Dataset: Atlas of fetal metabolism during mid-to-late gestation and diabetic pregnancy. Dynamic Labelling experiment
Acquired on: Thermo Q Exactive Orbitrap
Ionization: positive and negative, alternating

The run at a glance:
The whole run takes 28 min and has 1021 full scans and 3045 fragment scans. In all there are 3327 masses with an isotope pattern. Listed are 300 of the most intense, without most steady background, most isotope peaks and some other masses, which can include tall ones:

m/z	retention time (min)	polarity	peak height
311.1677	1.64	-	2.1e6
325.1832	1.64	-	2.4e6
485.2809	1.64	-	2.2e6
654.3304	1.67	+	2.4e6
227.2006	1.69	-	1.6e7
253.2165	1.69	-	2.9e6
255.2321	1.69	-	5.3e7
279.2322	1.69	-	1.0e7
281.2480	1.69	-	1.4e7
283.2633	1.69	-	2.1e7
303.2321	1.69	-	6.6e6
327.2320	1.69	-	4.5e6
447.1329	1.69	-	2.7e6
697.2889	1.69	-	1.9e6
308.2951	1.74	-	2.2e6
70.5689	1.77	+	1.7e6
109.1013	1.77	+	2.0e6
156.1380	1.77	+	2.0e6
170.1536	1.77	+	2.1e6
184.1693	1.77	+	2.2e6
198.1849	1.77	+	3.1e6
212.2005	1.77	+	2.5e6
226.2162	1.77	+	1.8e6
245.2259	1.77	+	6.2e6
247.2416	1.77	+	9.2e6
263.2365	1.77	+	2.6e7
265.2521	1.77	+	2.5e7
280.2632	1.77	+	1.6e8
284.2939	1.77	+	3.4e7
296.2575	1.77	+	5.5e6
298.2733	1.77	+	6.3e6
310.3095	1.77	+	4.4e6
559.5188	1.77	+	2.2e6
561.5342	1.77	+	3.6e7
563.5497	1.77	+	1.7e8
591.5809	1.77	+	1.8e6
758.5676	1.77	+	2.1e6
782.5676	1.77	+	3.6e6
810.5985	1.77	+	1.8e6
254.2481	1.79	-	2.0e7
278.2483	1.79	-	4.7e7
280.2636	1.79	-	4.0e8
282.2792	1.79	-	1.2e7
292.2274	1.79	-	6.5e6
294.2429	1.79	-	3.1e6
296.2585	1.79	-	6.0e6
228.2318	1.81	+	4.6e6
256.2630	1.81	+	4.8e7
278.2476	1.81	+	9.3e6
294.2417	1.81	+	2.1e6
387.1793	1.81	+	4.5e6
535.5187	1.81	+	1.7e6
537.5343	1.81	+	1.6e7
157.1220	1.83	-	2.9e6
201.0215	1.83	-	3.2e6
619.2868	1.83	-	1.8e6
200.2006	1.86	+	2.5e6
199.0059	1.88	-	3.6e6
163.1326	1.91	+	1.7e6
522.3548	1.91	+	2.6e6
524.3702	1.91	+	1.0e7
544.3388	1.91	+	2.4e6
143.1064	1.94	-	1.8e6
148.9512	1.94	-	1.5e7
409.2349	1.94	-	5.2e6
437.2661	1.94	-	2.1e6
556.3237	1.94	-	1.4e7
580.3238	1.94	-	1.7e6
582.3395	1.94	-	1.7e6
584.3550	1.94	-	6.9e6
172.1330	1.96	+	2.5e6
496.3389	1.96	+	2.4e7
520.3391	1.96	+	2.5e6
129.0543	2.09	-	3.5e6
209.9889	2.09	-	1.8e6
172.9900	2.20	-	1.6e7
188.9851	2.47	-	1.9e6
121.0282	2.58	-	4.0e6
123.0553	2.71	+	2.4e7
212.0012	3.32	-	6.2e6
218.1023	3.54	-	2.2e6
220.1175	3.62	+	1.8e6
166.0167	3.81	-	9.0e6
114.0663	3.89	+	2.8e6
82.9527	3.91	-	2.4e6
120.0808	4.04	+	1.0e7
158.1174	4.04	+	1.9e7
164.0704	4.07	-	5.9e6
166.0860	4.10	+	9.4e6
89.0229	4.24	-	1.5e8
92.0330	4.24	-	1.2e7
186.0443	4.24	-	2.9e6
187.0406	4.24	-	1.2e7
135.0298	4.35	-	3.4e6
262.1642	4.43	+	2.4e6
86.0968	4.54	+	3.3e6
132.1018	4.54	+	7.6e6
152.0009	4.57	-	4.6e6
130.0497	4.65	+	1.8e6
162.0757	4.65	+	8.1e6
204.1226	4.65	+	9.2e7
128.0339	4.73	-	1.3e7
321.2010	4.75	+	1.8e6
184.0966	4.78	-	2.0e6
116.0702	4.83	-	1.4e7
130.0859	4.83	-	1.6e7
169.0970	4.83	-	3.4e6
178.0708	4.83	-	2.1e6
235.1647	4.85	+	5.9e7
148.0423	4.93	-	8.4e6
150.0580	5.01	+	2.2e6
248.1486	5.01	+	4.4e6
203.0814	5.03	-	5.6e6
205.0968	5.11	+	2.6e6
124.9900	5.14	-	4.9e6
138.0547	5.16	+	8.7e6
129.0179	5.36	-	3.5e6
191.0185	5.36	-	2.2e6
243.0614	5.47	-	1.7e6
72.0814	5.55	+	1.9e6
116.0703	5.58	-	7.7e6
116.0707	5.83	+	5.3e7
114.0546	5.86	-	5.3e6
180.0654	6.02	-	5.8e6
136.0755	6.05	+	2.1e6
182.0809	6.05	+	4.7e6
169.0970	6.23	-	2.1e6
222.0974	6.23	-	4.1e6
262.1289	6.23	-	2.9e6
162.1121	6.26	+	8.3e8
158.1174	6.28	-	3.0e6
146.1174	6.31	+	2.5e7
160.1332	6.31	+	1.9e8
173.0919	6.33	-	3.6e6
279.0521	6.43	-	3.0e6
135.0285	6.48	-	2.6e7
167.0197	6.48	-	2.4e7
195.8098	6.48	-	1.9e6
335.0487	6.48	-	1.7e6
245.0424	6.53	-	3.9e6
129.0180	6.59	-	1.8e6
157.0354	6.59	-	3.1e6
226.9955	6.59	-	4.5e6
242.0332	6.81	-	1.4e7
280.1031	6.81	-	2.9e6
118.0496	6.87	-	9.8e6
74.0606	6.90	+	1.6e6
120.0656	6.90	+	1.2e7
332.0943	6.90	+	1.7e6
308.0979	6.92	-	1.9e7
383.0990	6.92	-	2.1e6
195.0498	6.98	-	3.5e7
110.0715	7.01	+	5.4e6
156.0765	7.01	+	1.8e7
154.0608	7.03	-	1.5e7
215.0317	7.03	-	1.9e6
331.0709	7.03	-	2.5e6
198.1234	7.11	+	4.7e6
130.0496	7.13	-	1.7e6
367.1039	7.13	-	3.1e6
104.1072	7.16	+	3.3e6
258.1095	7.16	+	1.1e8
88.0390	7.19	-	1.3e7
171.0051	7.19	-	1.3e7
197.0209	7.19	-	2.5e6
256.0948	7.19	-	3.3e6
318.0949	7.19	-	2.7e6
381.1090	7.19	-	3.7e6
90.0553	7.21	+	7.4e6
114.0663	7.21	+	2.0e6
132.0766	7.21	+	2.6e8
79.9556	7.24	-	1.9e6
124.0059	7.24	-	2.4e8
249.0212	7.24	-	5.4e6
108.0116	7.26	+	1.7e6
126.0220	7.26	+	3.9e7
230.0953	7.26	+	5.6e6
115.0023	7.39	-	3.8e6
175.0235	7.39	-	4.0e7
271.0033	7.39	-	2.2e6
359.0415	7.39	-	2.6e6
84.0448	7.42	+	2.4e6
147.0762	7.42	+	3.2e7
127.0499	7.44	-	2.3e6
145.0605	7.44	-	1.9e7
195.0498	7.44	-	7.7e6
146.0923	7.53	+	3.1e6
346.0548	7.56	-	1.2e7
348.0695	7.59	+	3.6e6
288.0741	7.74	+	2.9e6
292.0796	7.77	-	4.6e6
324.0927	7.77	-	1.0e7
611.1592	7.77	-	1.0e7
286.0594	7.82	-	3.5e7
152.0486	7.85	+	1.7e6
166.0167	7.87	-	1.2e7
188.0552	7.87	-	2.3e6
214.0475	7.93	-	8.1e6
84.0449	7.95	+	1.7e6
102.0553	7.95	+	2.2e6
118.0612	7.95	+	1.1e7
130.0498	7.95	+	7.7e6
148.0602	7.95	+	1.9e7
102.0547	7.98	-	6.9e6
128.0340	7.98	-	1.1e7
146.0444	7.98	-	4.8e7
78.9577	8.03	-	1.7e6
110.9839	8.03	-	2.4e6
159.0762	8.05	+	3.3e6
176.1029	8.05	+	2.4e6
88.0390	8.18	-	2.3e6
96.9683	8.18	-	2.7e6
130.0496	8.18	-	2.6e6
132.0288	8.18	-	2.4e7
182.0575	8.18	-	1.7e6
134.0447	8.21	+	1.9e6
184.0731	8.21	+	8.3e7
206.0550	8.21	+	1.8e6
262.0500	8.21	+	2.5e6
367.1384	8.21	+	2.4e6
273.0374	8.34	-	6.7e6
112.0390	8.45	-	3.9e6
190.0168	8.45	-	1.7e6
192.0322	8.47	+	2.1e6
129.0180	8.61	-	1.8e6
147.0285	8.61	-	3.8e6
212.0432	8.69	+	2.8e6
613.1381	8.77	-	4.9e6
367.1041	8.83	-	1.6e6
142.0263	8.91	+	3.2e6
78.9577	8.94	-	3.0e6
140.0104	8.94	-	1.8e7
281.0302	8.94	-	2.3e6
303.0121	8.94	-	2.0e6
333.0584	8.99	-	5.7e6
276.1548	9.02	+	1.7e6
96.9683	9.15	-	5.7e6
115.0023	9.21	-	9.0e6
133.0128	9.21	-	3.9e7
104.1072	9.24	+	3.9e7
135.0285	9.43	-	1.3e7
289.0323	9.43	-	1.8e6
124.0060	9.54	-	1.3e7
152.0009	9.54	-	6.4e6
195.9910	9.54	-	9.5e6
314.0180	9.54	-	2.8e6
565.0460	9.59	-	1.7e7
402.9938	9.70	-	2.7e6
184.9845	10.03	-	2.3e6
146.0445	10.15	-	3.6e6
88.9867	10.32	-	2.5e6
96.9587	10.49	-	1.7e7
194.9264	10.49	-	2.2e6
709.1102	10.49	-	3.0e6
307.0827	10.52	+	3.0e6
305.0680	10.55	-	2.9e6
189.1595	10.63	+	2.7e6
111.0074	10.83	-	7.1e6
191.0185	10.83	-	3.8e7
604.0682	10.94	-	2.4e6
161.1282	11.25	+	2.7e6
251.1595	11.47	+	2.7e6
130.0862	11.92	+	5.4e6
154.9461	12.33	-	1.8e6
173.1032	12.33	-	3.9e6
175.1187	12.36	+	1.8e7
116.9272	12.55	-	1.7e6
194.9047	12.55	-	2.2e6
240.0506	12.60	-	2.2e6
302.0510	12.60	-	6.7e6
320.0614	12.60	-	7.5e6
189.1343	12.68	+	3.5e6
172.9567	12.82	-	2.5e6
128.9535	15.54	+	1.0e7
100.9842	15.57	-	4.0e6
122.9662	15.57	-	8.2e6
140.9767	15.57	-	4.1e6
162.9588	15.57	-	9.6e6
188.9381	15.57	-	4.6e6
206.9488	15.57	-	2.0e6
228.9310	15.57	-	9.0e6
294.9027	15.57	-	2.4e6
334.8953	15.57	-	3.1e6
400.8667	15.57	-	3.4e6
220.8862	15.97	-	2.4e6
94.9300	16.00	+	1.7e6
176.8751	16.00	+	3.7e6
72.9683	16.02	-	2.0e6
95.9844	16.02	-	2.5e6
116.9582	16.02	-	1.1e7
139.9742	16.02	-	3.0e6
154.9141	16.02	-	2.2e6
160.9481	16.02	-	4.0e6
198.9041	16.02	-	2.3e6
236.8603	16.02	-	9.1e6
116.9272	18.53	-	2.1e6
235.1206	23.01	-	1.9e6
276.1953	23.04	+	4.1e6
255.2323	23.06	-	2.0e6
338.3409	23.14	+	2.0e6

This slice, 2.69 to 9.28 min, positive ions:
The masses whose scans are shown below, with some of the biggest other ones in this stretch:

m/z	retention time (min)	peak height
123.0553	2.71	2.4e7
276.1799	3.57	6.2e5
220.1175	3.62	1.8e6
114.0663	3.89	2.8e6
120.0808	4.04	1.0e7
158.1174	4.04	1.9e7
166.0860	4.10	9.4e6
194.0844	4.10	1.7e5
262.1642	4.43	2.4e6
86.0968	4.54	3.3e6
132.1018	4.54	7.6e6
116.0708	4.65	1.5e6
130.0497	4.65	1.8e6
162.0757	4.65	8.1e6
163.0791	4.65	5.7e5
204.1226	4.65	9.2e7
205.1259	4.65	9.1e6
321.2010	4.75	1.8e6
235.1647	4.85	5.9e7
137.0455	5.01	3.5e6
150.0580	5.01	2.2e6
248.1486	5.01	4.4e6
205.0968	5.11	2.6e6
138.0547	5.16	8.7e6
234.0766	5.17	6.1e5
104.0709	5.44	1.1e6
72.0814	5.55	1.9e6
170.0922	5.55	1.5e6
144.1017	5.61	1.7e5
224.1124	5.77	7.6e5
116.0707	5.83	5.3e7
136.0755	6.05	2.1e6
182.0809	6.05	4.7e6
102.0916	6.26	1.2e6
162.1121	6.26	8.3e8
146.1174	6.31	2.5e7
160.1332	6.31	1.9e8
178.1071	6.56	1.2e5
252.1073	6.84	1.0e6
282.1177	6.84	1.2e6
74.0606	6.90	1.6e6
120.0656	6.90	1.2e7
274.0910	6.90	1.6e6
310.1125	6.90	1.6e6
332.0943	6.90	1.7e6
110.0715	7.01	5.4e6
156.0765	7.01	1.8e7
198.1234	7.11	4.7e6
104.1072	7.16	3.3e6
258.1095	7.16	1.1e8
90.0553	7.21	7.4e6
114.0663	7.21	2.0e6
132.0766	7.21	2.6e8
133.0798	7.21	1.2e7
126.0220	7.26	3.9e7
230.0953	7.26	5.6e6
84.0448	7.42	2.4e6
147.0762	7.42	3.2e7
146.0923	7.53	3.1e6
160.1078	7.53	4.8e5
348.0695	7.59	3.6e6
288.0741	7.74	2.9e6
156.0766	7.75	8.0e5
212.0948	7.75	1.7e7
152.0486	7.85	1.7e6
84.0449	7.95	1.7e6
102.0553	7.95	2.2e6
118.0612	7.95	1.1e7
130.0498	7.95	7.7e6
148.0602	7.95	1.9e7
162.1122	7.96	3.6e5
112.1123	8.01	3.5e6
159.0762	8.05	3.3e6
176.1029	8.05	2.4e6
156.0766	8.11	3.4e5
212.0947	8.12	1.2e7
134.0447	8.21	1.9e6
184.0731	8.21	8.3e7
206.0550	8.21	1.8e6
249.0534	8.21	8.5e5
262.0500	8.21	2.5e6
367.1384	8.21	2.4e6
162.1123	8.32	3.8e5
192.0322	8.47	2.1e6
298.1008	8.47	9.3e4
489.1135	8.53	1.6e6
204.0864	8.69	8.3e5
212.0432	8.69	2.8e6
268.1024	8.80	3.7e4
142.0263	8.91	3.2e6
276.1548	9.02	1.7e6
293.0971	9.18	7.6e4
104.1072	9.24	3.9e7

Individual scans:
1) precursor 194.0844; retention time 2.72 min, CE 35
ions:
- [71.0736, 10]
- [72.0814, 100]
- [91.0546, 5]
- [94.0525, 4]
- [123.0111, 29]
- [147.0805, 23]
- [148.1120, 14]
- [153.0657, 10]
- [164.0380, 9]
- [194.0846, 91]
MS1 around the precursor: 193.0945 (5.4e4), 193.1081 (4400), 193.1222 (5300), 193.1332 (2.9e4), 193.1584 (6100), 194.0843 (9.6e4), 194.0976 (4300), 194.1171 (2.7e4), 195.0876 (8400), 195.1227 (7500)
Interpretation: Best ion formula, uncertain: C7H16NO3S+.
Assigned peaks:
- 72.0814 = C4H10N+
- 91.0546 = C7H7+
- 123.0111 = C3H7O3S+ (C4H9N lost)
- 164.0380 = C5H10NO3S+ (C2H6 lost)
- 194.0846 = C7H16NO3S+ (precursor)

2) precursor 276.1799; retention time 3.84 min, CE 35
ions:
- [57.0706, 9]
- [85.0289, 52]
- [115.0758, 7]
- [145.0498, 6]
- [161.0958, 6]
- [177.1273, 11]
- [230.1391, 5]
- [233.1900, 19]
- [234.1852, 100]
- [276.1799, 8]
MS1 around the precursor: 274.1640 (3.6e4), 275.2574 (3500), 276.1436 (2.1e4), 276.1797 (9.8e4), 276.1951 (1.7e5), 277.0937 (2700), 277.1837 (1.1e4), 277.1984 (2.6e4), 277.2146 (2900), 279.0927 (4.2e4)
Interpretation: Low-mass fragments fit 115.0758 C6H11O2+, 85.0289 C4H5O2+, 57.0706 C4H9+. The spectrum may be mixed.

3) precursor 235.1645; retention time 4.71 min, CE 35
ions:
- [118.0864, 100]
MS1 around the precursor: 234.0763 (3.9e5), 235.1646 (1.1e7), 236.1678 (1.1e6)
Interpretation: Ion formula C10H23N2O4+; adduct and structure open. This ion alone may not settle the call.
Assigned peaks:
- 118.0864 = C5H12NO2+

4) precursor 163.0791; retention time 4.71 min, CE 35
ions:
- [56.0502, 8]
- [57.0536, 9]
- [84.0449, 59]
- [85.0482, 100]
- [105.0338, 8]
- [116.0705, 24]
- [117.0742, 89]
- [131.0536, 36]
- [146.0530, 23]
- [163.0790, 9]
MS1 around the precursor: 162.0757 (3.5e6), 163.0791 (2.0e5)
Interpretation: Ion formula C6H12NO4+; adduct and structure open. The selected precursor is its M+1 isotope peak.

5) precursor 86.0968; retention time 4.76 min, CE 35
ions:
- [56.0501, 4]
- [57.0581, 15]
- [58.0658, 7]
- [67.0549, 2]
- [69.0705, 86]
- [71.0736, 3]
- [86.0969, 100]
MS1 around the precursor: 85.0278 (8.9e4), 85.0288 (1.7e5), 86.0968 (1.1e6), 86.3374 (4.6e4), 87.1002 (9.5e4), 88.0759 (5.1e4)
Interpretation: Likely formula C5H11N ([M+H]+, ion C5H12N+).
Assigned peaks:
- 56.0501 = C3H6N+ (C2H6 lost)
- 58.0658 = C3H8N+ (C2H4 lost)
- 69.0705 = C5H9+ (NH3 lost)
- 86.0969 = C5H12N+ (precursor)

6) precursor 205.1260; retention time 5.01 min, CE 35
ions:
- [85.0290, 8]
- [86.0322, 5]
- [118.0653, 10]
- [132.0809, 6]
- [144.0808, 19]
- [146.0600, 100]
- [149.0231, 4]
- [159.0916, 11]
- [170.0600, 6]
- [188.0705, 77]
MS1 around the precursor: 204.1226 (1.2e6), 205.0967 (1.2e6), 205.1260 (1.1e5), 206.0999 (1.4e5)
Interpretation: Ion formula C9H18NO4+; adduct and structure open. The selected precursor is its M+1 isotope peak. The spectrum may be mixed.

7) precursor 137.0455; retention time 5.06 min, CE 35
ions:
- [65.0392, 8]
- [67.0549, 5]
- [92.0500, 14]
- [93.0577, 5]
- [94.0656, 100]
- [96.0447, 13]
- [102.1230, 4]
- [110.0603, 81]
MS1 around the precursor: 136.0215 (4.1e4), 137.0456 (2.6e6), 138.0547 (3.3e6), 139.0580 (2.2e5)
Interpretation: Likely formula C5H4N4O ([M+H]+, ion C5H5N4O+). Some main peaks are unassigned, so the spectrum may be mixed.

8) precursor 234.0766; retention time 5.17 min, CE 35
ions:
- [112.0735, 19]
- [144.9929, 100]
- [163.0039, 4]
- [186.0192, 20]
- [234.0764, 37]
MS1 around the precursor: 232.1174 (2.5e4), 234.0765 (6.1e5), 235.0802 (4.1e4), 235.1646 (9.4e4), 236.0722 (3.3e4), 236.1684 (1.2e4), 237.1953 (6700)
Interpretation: Tentatively C[N+](C)(CCO)CCCS(=O)(=O)[O-] (C7H17NO4S, [M+Na]+).
Assigned peaks:
- 112.0735 = C4H11NNaO+
- 144.9929 = C3H6NaO3S+ (C4H11NO lost)
- 234.0764 = C7H17NNaO4S+ (precursor)
Structure candidates for C7H17NO4S [M+Na]+, most likely first:
- C[N+](C)(CCO)CCCS(=O)(=O)[O-], p=53%
- none of these, p=47%

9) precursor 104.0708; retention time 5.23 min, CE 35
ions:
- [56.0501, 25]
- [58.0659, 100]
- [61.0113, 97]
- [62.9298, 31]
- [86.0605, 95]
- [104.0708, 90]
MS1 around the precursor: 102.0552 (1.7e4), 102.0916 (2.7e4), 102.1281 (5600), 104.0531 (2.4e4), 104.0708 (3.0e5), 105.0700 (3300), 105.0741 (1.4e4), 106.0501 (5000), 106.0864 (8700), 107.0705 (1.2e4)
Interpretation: Likely formula C4H9NO2 ([M+H]+, ion C4H10NO2+).
Assigned peaks:
- 56.0501 = C3H6N+ (CH4O2 lost)
- 58.0659 = C3H8N+ (CH2O2 lost)
- 86.0605 = C4H8NO+ (H2O lost)
- 104.0708 = C4H10NO2+ (precursor)

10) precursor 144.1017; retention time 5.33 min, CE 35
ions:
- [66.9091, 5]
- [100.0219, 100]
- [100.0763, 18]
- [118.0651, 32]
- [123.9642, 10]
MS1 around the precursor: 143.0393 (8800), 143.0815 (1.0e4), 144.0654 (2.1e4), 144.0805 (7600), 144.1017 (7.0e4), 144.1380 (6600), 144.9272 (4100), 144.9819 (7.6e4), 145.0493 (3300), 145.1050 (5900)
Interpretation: Best ion formula, uncertain: C7H14NO2+. A better scan would help confirm this. Some main peaks are unassigned, so the spectrum may be mixed.

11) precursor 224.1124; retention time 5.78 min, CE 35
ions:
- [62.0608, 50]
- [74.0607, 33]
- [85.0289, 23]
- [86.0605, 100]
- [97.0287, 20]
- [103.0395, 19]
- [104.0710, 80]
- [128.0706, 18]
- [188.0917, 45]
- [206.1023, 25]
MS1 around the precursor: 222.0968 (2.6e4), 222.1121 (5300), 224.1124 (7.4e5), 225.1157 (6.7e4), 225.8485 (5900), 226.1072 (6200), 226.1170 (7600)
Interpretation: Likely formula C8H17NO6 ([M+H]+, ion C8H18NO6+). Likely class: Organooxygen compounds.
Assigned peaks:
- 62.0608 = C2H8NO+
- 74.0607 = C3H8NO+
- 85.0289 = C4H5O2+
- 86.0605 = C4H8NO+
- 97.0287 = C5H5O2+
- 103.0395 = C4H7O3+
- 104.0710 = C4H10NO2+
- 128.0706 = C6H10NO2+
- 188.0917 = C8H14NO4+ (2 H2O lost)
- 206.1023 = C8H16NO5+ (H2O lost)
Structure candidates for C8H17NO6 [M+H]+, most likely first:
- 3-(2-hydroxyethylamino)-6-(hydroxymethyl)oxane-2,4,5-triol, OCCNC1C(O)OC(CO)C(O)C1O, p=12%
- 2-(2-hydroxyethylamino)-6-(hydroxymethyl)oxane-3,4,5-triol, OCCNC1OC(CO)C(O)C(O)C1O, p=11%
- O=CC(NCCO)C(O)C(O)C(O)CO (in silico), p=7%
- 2-aminoethyl beta-glucoside, NCCOC1OC(CO)C(O)C(O)C1O, p=5%
- 3-(2-aminoethoxy)-6-(hydroxymethyl)oxane-2,4,5-triol, NCCOC1C(O)OC(CO)C(O)C1O, p=3%
- none of these, p=62%

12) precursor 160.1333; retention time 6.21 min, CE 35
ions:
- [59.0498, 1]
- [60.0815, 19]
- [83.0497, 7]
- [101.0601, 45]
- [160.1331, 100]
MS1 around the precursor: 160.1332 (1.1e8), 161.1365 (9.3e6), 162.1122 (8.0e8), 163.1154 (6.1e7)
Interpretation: Ion formula C8H18NO2+; adduct and structure open.
Assigned peaks:
- 60.0815 = C3H10N+
- 83.0497 = C5H7O+
- 101.0601 = C5H9O2+ (C3H9N lost)
- 160.1331 = C8H18NO2+ (precursor)

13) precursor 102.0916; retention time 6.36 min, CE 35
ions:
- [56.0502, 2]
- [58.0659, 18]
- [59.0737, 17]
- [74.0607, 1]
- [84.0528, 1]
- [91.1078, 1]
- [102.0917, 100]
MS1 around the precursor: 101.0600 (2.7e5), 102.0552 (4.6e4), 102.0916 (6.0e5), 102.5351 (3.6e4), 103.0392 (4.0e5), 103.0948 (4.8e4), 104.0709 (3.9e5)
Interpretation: Ion formula C5H12NO+; adduct and structure open.
Assigned peaks:
- 56.0502 = C3H6N+ (C2H6O lost)
- 58.0659 = C3H8N+ (C2H4O lost)
- 74.0607 = C3H8NO+ (C2H4 lost)
- 102.0917 = C5H12NO+ (precursor)

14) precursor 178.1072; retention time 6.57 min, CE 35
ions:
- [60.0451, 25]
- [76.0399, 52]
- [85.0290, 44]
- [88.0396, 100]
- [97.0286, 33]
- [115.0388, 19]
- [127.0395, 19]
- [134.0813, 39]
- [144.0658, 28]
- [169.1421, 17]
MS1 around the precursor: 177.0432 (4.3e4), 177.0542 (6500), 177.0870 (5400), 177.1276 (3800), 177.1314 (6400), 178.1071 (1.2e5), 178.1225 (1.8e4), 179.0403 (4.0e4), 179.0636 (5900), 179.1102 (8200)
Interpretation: Best ion formula, uncertain: C7H16NO4+.
Assigned peaks:
- 60.0451 = C2H6NO+
- 76.0399 = C2H6NO2+
- 85.0290 = C4H5O2+
- 88.0396 = C3H6NO2+ (C4H10O2 lost)
- 97.0286 = C5H5O2+
- 115.0388 = C5H7O3+
- 134.0813 = C5H12NO3+ (C2H4O lost)
- 144.0658 = C6H10NO3+

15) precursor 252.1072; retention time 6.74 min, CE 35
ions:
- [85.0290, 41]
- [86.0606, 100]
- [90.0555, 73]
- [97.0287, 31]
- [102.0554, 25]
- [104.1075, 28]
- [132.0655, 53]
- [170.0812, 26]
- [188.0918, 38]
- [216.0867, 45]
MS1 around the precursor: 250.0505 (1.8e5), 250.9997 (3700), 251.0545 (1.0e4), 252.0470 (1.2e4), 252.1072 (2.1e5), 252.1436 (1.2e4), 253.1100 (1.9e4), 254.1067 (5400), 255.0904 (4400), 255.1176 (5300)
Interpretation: Likely formula C9H17NO7 ([M+H]+, ion C9H18NO7+).
Assigned peaks:
- 85.0290 = C4H5O2+
- 86.0606 = C4H8NO+
- 90.0555 = C3H8NO2+
- 97.0287 = C5H5O2+
- 102.0554 = C4H8NO2+
- 104.1075 = C5H14NO+
- 132.0655 = C5H10NO3+
- 170.0812 = C8H12NO3+
- 188.0918 = C8H14NO4+ (CH2O2 + H2O lost)
- 216.0867 = C9H14NO5+ (2 H2O lost)
Structure candidates for C9H17NO7 [M+H]+, most likely first:
- CC(NC(C=O)C(O)C(O)C(O)CO)C(=O)O, p=10%
- N-(1-deoxy-fructopyranos-1-yl)-alanine betaine, CC(NCC1(O)OCC(O)C(O)C1O)C(=O)O, p=6%
- N-(1-Deoxy-1-fructosyl)alanine, CC(NCC1(O)OC(CO)C(O)C1O)C(=O)O, p=5%
- none of these, p=79%

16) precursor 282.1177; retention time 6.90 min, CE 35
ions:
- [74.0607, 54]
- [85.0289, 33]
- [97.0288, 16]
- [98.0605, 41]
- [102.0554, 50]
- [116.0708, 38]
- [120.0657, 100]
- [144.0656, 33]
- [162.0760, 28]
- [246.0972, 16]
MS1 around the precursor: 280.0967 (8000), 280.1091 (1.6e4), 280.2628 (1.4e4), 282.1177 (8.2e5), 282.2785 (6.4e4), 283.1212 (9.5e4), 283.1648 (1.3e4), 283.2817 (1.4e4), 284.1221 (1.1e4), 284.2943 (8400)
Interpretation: Likely formula C10H19NO8 ([M+H]+, ion C10H20NO8+).
Assigned peaks:
- 74.0607 = C3H8NO+
- 85.0289 = C4H5O2+
- 97.0288 = C5H5O2+
- 98.0605 = C5H8NO+
- 102.0554 = C4H8NO2+
- 116.0708 = C5H10NO2+
- 120.0657 = C4H10NO3+
- 144.0656 = C6H10NO3+
- 162.0760 = C6H12NO4+
- 246.0972 = C10H16NO6+ (2 H2O lost)
Structure candidates for C10H19NO8 [M+H]+, most likely first:
- CC(O)C(NC1OC(CO)C(O)C(O)C1O)C(=O)O, p=17%
- O-(alpha-mannosyl)-threonine, CC(OC1OC(CO)C(O)C(O)C1O)C(N)C(=O)O, p=10%
- CC(O)C(NC1(CO)OC(CO)C(O)C1O)C(=O)O, p=5%
- none of these, p=68%

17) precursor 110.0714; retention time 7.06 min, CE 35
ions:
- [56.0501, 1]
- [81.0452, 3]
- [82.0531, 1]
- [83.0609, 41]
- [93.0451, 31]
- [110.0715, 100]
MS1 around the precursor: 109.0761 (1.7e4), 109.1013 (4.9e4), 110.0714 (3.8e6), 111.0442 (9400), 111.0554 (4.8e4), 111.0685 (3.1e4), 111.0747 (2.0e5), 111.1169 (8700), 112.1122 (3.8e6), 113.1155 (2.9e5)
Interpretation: Ion formula C5H8N3+; adduct and structure open. May be an in-source fragment.
Assigned peaks:
- 81.0452 = C4H5N2+ (CH3N lost)
- 83.0609 = C4H7N2+ (HCN lost)
- 93.0451 = C5H5N2+ (NH3 lost)
- 110.0715 = C5H8N3+ (precursor)

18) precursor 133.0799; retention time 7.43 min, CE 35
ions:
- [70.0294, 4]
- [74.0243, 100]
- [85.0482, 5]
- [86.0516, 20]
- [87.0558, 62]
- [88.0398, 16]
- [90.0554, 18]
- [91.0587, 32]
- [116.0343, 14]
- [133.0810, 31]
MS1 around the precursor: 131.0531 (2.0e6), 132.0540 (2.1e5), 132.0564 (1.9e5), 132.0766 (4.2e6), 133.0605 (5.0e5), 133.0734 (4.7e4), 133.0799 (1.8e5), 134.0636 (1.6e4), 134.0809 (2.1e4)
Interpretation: [M+H]+ of C4H9N3O2, probably Creatine, CN(CC(=O)O)C(=N)N. Likely class: Carboxylic acids and derivatives. The selected precursor is its M+1 isotope peak. The spectrum may be mixed.

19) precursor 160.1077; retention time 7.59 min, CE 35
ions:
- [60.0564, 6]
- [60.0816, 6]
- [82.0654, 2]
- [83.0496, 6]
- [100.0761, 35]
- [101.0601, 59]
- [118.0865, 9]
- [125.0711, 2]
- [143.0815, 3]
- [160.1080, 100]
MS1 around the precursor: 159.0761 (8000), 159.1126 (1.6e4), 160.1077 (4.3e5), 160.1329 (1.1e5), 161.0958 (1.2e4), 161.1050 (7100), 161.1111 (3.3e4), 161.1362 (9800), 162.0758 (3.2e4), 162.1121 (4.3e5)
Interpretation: Likely formula C6H13N3O2 ([M+H]+, ion C6H14N3O2+).
Assigned peaks:
- 60.0816 = C3H10N+
- 83.0496 = C5H7O+ (CH7N3O lost)
- 100.0761 = C5H10NO+ (CH4N2O lost)
- 101.0601 = C5H9O2+ (CH5N3 lost)
- 118.0865 = C5H12NO2+ (CH2N2 lost)
- 143.0815 = C6H11N2O2+ (NH3 lost)
- 160.1080 = C6H14N3O2+ (precursor)
Structure candidates for C6H13N3O2 [M+H]+, most likely first:
- delta-guanidinovaleric acid, N=C(N)NCCCCC(=O)O, p=21%
- none of these, p=79%

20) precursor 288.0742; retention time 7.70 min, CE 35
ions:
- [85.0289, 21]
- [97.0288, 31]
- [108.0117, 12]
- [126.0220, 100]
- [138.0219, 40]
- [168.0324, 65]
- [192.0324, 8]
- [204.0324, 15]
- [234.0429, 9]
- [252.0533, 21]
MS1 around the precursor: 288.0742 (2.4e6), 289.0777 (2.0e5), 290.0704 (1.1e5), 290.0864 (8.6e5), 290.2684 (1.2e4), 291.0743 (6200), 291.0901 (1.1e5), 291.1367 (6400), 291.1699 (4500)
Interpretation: Likely formula C8H17NO8S ([M+H]+, ion C8H18NO8S+).
Assigned peaks:
- 85.0289 = C4H5O2+
- 97.0288 = C5H5O2+
- 108.0117 = C2H6NO2S+
- 126.0220 = C2H8NO3S+
- 138.0219 = C3H8NO3S+
- 168.0324 = C4H10NO4S+
- 192.0324 = C6H10NO4S+
- 204.0324 = C7H10NO4S+
- 234.0429 = C8H12NO5S+ (3 H2O lost)
- 252.0533 = C8H14NO6S+ (2 H2O lost)
Structure candidates for C8H17NO8S [M+H]+, most likely first:
- O=C(CNCCS(=O)(=O)O)C(O)C(O)C(O)CO, p=24%
- O=CC(NCCS(=O)(=O)O)C(O)C(O)C(O)CO (in silico), p=12%
- none of these, p=64%

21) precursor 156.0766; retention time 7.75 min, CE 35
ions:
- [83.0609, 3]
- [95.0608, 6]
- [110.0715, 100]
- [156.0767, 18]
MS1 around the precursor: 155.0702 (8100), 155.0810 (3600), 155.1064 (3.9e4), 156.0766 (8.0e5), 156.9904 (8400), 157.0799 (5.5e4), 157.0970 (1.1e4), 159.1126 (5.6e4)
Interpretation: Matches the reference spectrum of histidine. Formula C6H9N3O2, ion [M+H]+, structure NC(Cc1cnc[nH]1)C(=O)O.
Assigned peaks:
- 83.0609 = C4H7N2+ from *Cc1cnc[nH]1
- 95.0608 = C5H7N2+ (CH3NO2 lost)
- 110.0715 = C5H8N3+ histidine immonium
- 156.0767 = C6H10N3O2+ (precursor)

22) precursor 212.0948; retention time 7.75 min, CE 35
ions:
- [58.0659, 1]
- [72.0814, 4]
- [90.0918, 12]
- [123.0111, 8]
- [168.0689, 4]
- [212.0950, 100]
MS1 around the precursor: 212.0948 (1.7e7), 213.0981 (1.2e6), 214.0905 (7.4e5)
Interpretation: Ion formula C7H18NO4S+; adduct and structure open.
Assigned peaks:
- 58.0659 = C3H8N+
- 72.0814 = C4H10N+
- 90.0918 = C4H12NO+
- 123.0111 = C3H7O3S+ (C4H11NO lost)
- 168.0689 = C5H14NO3S+ (C2H4O lost)
- 212.0950 = C7H18NO4S+ (precursor)

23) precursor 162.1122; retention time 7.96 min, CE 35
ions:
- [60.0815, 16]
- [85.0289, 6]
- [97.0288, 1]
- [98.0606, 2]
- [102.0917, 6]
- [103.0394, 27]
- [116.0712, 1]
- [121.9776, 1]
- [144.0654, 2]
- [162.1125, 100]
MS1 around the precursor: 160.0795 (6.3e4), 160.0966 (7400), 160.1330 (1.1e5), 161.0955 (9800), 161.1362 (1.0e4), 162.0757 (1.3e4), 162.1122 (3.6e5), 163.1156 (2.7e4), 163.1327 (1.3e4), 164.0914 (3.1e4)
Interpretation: Ion formula C7H16NO3+; adduct and structure open.
Assigned peaks:
- 60.0815 = C3H10N+
- 85.0289 = C4H5O2+
- 98.0606 = C5H8NO+
- 102.0917 = C5H12NO+ (C2H4O2 lost)
- 103.0394 = C4H7O3+ (C3H9N lost)
- 162.1125 = C7H16NO3+ (precursor)

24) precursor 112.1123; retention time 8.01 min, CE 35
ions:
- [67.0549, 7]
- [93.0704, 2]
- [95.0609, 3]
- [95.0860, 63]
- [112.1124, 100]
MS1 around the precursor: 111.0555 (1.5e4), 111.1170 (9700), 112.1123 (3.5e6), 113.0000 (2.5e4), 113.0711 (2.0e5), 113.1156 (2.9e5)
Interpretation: Ion formula C7H14N+; adduct and structure open.
Assigned peaks:
- 67.0549 = C5H7+ (C2H7N lost)
- 95.0860 = C7H11+ (NH3 lost)
- 112.1124 = C7H14N+ (precursor)

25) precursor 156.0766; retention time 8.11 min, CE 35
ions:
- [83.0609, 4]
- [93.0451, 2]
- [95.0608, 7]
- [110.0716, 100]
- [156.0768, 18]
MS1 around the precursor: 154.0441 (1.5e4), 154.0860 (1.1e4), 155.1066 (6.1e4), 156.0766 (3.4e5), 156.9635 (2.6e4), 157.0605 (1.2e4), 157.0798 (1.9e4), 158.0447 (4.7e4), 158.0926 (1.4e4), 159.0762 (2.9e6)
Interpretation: [M+H]+ of C6H9N3O2: histidine, NC(Cc1c[nH]cn1)C(=O)O.
Assigned peaks:
- 83.0609 = C4H7N2+ from *Cc1c[nH]cn1
- 95.0608 = C5H7N2+ (CH3NO2 lost)
- 110.0716 = C5H8N3+ histidine immonium
- 156.0768 = C6H10N3O2+ (precursor)
Structure candidates for C6H9N3O2 [M+H]+, most likely first:
- histidine, NC(Cc1c[nH]cn1)C(=O)O, p=91%
- none of these, p=9%

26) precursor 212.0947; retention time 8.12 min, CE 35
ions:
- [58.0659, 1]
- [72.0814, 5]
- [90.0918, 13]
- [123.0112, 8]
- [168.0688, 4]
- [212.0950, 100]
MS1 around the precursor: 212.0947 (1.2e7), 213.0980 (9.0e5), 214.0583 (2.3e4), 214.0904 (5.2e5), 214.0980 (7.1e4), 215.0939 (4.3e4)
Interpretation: Ion formula C7H18NO4S+; adduct and structure open. Likely class: Organic sulfonic acids and derivatives.
Assigned peaks:
- 58.0659 = C3H8N+
- 72.0814 = C4H10N+
- 90.0918 = C4H12NO+
- 123.0112 = C3H7O3S+ (C4H11NO lost)
- 168.0688 = C5H14NO3S+ (C2H4O lost)
- 212.0950 = C7H18NO4S+ (precursor)

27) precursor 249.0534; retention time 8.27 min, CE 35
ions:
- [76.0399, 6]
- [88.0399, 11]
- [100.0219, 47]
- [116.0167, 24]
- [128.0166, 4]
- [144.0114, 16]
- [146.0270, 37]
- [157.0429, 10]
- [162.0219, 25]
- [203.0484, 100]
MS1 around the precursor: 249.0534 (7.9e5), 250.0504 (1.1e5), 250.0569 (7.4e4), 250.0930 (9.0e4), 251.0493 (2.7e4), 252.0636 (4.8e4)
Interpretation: Likely formula C8H12N2O5S ([M+H]+, ion C8H13N2O5S+). Likely class: Carboxylic acids and derivatives.
Assigned peaks:
- 76.0399 = C2H6NO2+
- 88.0399 = C3H6NO2+
- 100.0219 = C4H6NS+
- 116.0167 = C4H6NOS+
- 128.0166 = C5H6NOS+
- 144.0114 = C5H6NO2S+
- 146.0270 = C5H8NO2S+
- 157.0429 = C6H9N2OS+ (C2H4O4 lost)
- 162.0219 = C5H8NO3S+ (C3H5NO2 lost)
- 203.0484 = C7H11N2O3S+ (CH2O2 lost)
Structure candidates for C8H12N2O5S [M+H]+, most likely first:
- CC1(C(=O)O)NC(C(=O)NCC(=O)O)CS1 (in silico), p=17%
- O=C(O)CNC(=O)C1CSCC(C(=O)O)N1 (in silico), p=3%
- none of these, p=80%

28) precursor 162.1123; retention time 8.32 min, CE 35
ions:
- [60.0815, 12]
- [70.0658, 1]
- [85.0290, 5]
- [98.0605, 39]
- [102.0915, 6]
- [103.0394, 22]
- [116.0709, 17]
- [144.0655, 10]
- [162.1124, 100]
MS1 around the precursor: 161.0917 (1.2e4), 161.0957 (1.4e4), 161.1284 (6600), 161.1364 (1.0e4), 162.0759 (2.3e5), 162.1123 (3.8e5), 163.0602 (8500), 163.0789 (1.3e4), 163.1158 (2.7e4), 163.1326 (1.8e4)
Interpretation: Ion formula C7H16NO3+; adduct and structure open.
Assigned peaks:
- 60.0815 = C3H10N+
- 85.0290 = C4H5O2+
- 98.0605 = C5H8NO+
- 102.0915 = C5H12NO+ (C2H4O2 lost)
- 103.0394 = C4H7O3+ (C3H9N lost)
- 116.0709 = C5H10NO2+ (C2H6O lost)
- 162.1124 = C7H16NO3+ (precursor)

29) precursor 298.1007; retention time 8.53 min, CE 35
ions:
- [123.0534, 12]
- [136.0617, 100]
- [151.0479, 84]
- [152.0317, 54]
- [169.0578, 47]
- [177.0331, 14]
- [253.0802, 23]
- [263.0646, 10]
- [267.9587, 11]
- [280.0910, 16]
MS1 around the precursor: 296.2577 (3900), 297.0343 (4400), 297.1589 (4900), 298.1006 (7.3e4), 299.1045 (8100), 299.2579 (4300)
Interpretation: gamma-Glutamylglutamine, NC(=O)CCC(NC(=O)CCC(N)C(=O)O)C(=O)O or a close isomer (C10H17N3O6, [M+Na]+).
Assigned peaks:
- 123.0534 = C4H8N2NaO+
- 151.0479 = C5H8N2NaO2+
- 152.0317 = C5H7NNaO3+
- 169.0578 = C5H10N2NaO3+
- 253.0802 = C9H14N2NaO5+ (CH3NO lost)
- 280.0910 = C10H15N3NaO5+ (H2O lost)
Structure candidates for C10H17N3O6 [M+Na]+, most likely first:
- gamma-Glutamylglutamine, NC(=O)CCC(NC(=O)CCC(N)C(=O)O)C(=O)O, p=32%
- GEQ dipeptide, NC(CCC(=O)NC(=O)CCC(N)C(=O)O)C(=O)O, p=8%
- none of these, p=60%

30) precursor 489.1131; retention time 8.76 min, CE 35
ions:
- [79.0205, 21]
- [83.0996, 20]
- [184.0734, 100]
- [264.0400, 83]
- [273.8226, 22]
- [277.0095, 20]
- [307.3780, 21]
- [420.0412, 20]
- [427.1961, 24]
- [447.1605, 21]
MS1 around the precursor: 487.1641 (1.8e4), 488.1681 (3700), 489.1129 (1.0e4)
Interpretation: Ion formula C14H27N4O11P2+; adduct and structure open.
Assigned peaks:
- 184.0734 = C5H15NO4P+

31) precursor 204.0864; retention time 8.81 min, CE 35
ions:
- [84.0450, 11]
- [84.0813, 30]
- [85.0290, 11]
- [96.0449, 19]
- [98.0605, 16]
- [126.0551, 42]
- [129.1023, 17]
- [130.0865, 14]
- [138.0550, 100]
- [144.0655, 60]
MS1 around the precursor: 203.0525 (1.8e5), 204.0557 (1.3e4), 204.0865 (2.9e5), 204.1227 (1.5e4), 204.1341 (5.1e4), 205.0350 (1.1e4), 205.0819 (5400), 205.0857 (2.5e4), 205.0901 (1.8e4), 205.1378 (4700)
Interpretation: [M+H-H2O]+ of C8H15NO6; probably N-acetylglucosamine, CC(=O)NC1C(O)OC(CO)C(O)C1O or a near isomer.
Assigned peaks:
- 84.0450 = C4H6NO+
- 84.0813 = C5H10N+
- 85.0290 = C4H5O2+
- 96.0449 = C5H6NO+
- 98.0605 = C5H8NO+
- 126.0551 = C6H8NO2+ (C2H6O3 lost)
- 130.0865 = C6H12NO2+ (C2H2O3 lost)
- 138.0550 = C7H8NO2+
- 144.0655 = C6H10NO3+ (C2H4O2 lost)
Structure candidates for C8H15NO6 [M+H-H2O]+, most likely first:
- N-acetylglucosamine, CC(=O)NC1C(O)OC(CO)C(O)C1O, p=25%
- N-Acetyl-D-Mannosamine, CC(=O)NC(C=O)C(O)C(O)C(O)CO, p=5%
- none of these, p=70%

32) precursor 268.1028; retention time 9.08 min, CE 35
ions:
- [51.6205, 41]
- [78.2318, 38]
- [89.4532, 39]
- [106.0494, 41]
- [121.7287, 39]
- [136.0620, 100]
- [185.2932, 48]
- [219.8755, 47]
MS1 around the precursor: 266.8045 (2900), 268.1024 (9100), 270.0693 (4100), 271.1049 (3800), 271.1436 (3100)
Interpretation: Best ion formula, uncertain: C10H14N5O4+. Some main peaks are unassigned, so the spectrum may be mixed.

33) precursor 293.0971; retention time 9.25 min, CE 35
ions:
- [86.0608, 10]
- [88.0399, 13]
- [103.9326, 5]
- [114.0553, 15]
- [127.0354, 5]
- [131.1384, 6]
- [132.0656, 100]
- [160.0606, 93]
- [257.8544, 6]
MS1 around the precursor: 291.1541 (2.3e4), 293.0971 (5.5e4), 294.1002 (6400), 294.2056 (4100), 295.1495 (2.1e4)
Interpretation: [M+H]+, C10H16N2O8, O=C(O)CN(CCN(CC(=O)O)CC(=O)O)CC(=O)O, EDTA [level 2].
Assigned peaks:
- 86.0608 = C4H8NO+
- 88.0399 = C3H6NO2+
- 114.0553 = C5H8NO2+
- 132.0656 = C5H10NO3+
- 160.0606 = C6H10NO4+ from *CCN(CC(=O)O)CC(=O)O

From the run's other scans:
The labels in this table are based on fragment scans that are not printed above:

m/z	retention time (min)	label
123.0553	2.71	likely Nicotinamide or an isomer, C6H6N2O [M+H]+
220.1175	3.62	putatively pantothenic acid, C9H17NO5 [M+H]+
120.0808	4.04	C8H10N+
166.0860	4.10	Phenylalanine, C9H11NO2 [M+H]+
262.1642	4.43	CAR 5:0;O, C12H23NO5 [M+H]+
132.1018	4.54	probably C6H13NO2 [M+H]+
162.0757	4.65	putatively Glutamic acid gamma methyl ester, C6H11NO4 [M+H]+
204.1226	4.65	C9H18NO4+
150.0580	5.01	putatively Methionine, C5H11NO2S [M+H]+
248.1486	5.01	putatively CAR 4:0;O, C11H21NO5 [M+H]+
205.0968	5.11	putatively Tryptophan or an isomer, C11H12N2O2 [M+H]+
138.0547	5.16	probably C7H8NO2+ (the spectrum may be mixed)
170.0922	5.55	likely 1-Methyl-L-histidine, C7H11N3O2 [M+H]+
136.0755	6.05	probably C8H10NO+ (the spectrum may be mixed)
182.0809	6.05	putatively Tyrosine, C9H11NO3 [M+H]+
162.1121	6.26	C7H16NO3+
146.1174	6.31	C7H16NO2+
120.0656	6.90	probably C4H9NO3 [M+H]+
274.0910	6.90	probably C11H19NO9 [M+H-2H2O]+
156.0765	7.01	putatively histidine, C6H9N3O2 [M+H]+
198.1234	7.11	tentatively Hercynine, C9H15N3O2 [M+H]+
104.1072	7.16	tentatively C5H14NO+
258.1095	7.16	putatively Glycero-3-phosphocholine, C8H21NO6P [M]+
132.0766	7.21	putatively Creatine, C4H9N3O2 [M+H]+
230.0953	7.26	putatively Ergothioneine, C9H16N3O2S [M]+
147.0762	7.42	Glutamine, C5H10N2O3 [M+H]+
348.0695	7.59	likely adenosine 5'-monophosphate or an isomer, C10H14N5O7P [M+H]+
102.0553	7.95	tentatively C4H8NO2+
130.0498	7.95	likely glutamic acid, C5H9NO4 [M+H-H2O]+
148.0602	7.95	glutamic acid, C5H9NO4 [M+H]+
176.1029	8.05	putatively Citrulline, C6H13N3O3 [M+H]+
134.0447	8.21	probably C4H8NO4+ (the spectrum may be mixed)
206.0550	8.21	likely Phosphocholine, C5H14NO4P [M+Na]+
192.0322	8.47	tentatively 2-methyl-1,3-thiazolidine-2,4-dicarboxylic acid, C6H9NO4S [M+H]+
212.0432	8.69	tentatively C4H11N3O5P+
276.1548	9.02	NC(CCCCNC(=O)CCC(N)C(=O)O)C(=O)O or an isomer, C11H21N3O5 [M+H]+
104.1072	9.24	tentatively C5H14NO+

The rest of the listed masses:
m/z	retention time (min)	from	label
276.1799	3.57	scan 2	unknown
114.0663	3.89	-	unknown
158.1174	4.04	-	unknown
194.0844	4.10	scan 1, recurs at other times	tentatively C7H16NO3S+ (perhaps background, or a peak's tail)
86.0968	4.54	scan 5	probably C5H11N [M+H]+
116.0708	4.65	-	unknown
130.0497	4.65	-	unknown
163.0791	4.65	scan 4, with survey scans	probably an isotope peak of 162.0757
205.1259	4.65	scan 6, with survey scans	probably an isotope peak of 204.1226
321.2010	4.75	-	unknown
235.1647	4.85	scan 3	probably C10H23N2O4+
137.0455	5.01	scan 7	probably C5H4N4O [M+H]+ (the spectrum may be mixed)
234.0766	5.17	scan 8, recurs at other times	tentatively C[N+](C)(CCO)CCCS(=O)(=O)[O-], C7H17NO4S [M+Na]+, usually a lab contaminant (perhaps background, or a peak's tail)
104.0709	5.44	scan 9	probably C4H9NO2 [M+H]+
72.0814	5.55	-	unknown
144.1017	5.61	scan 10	tentatively C7H14NO2+ (the spectrum may be mixed)
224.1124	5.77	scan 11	probably C8H17NO6 [M+H]+
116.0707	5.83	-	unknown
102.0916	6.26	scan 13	C5H12NO+
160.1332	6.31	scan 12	C8H18NO2+
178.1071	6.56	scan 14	tentatively C7H16NO4+
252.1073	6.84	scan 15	probably C9H17NO7 [M+H]+
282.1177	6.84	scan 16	probably C10H19NO8 [M+H]+
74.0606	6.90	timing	probably an in-source fragment of the molecule that gives 282.1177 (C10H19NO8)
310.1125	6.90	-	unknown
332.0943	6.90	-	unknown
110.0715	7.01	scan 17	C5H8N3+
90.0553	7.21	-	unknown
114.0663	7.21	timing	probably [M+H-H2O]+ of the molecule that gives 132.0766 (putatively Creatine)
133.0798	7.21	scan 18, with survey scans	probably an isotope peak of 132.0766
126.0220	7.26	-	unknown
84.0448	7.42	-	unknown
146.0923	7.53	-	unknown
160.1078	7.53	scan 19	probably C6H13N3O2 [M+H]+
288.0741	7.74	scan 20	probably C8H17NO8S [M+H]+
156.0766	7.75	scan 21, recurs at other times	putatively histidine, C6H9N3O2 [M+H]+ (perhaps background, or a peak's tail)
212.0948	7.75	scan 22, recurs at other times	C7H18NO4S+ (perhaps background, or a peak's tail)
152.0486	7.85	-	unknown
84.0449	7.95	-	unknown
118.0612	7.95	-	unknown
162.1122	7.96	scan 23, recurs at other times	C7H16NO3+ (perhaps background, or a peak's tail)
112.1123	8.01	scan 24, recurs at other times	C7H14N+ (perhaps background, or a peak's tail)
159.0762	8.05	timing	probably [M+H-NH3]+ of the molecule that gives 176.1029 (putatively Citrulline)
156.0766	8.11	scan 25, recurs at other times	histidine, C6H9N3O2 [M+H]+ (perhaps background, or a peak's tail)
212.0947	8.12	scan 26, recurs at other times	C7H18NO4S+ (perhaps background, or a peak's tail)
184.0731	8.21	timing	probably [M+H]+ of the molecule that gives 206.0550 (likely Phosphocholine)
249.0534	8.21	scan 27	probably C8H12N2O5S [M+H]+
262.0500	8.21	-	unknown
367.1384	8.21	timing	probably [2M+H]+ of the molecule that gives 206.0550 (likely Phosphocholine)
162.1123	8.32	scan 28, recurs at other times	C7H16NO3+ (perhaps background, or a peak's tail)
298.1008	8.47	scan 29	gamma-Glutamylglutamine or an isomer, C10H17N3O6 [M+Na]+
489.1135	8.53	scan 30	C14H27N4O11P2+
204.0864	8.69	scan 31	likely N-acetylglucosamine or an isomer, C8H15NO6 [M+H-H2O]+
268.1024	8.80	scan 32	tentatively C10H14N5O4+ (the spectrum may be mixed)
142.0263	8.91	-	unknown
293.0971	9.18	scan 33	putatively EDTA, C10H16N2O8 [M+H]+, usually a lab contaminant

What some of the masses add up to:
- At 6.84 min, 2 masses probably come from one molecule, C10H19NO8: 282.1177 [M+H]+ and 74.0606 fragment.
- At 7.21 min, 2 masses probably come from one molecule, putatively Creatine (C4H9N3O2): 132.0766 [M+H]+ and 114.0663 [M+H-H2O]+.
- At 8.05 min, 2 masses probably come from one molecule, putatively Citrulline (C6H13N3O3): 176.1029 [M+H]+ and 159.0762 [M+H-NH3]+.
- At 8.21 min, 3 masses probably come from one molecule, likely Phosphocholine (C5H14NO4P): 206.0550 [M+Na]+, 184.0731 [M+H]+ and 367.1384 [2M+H]+.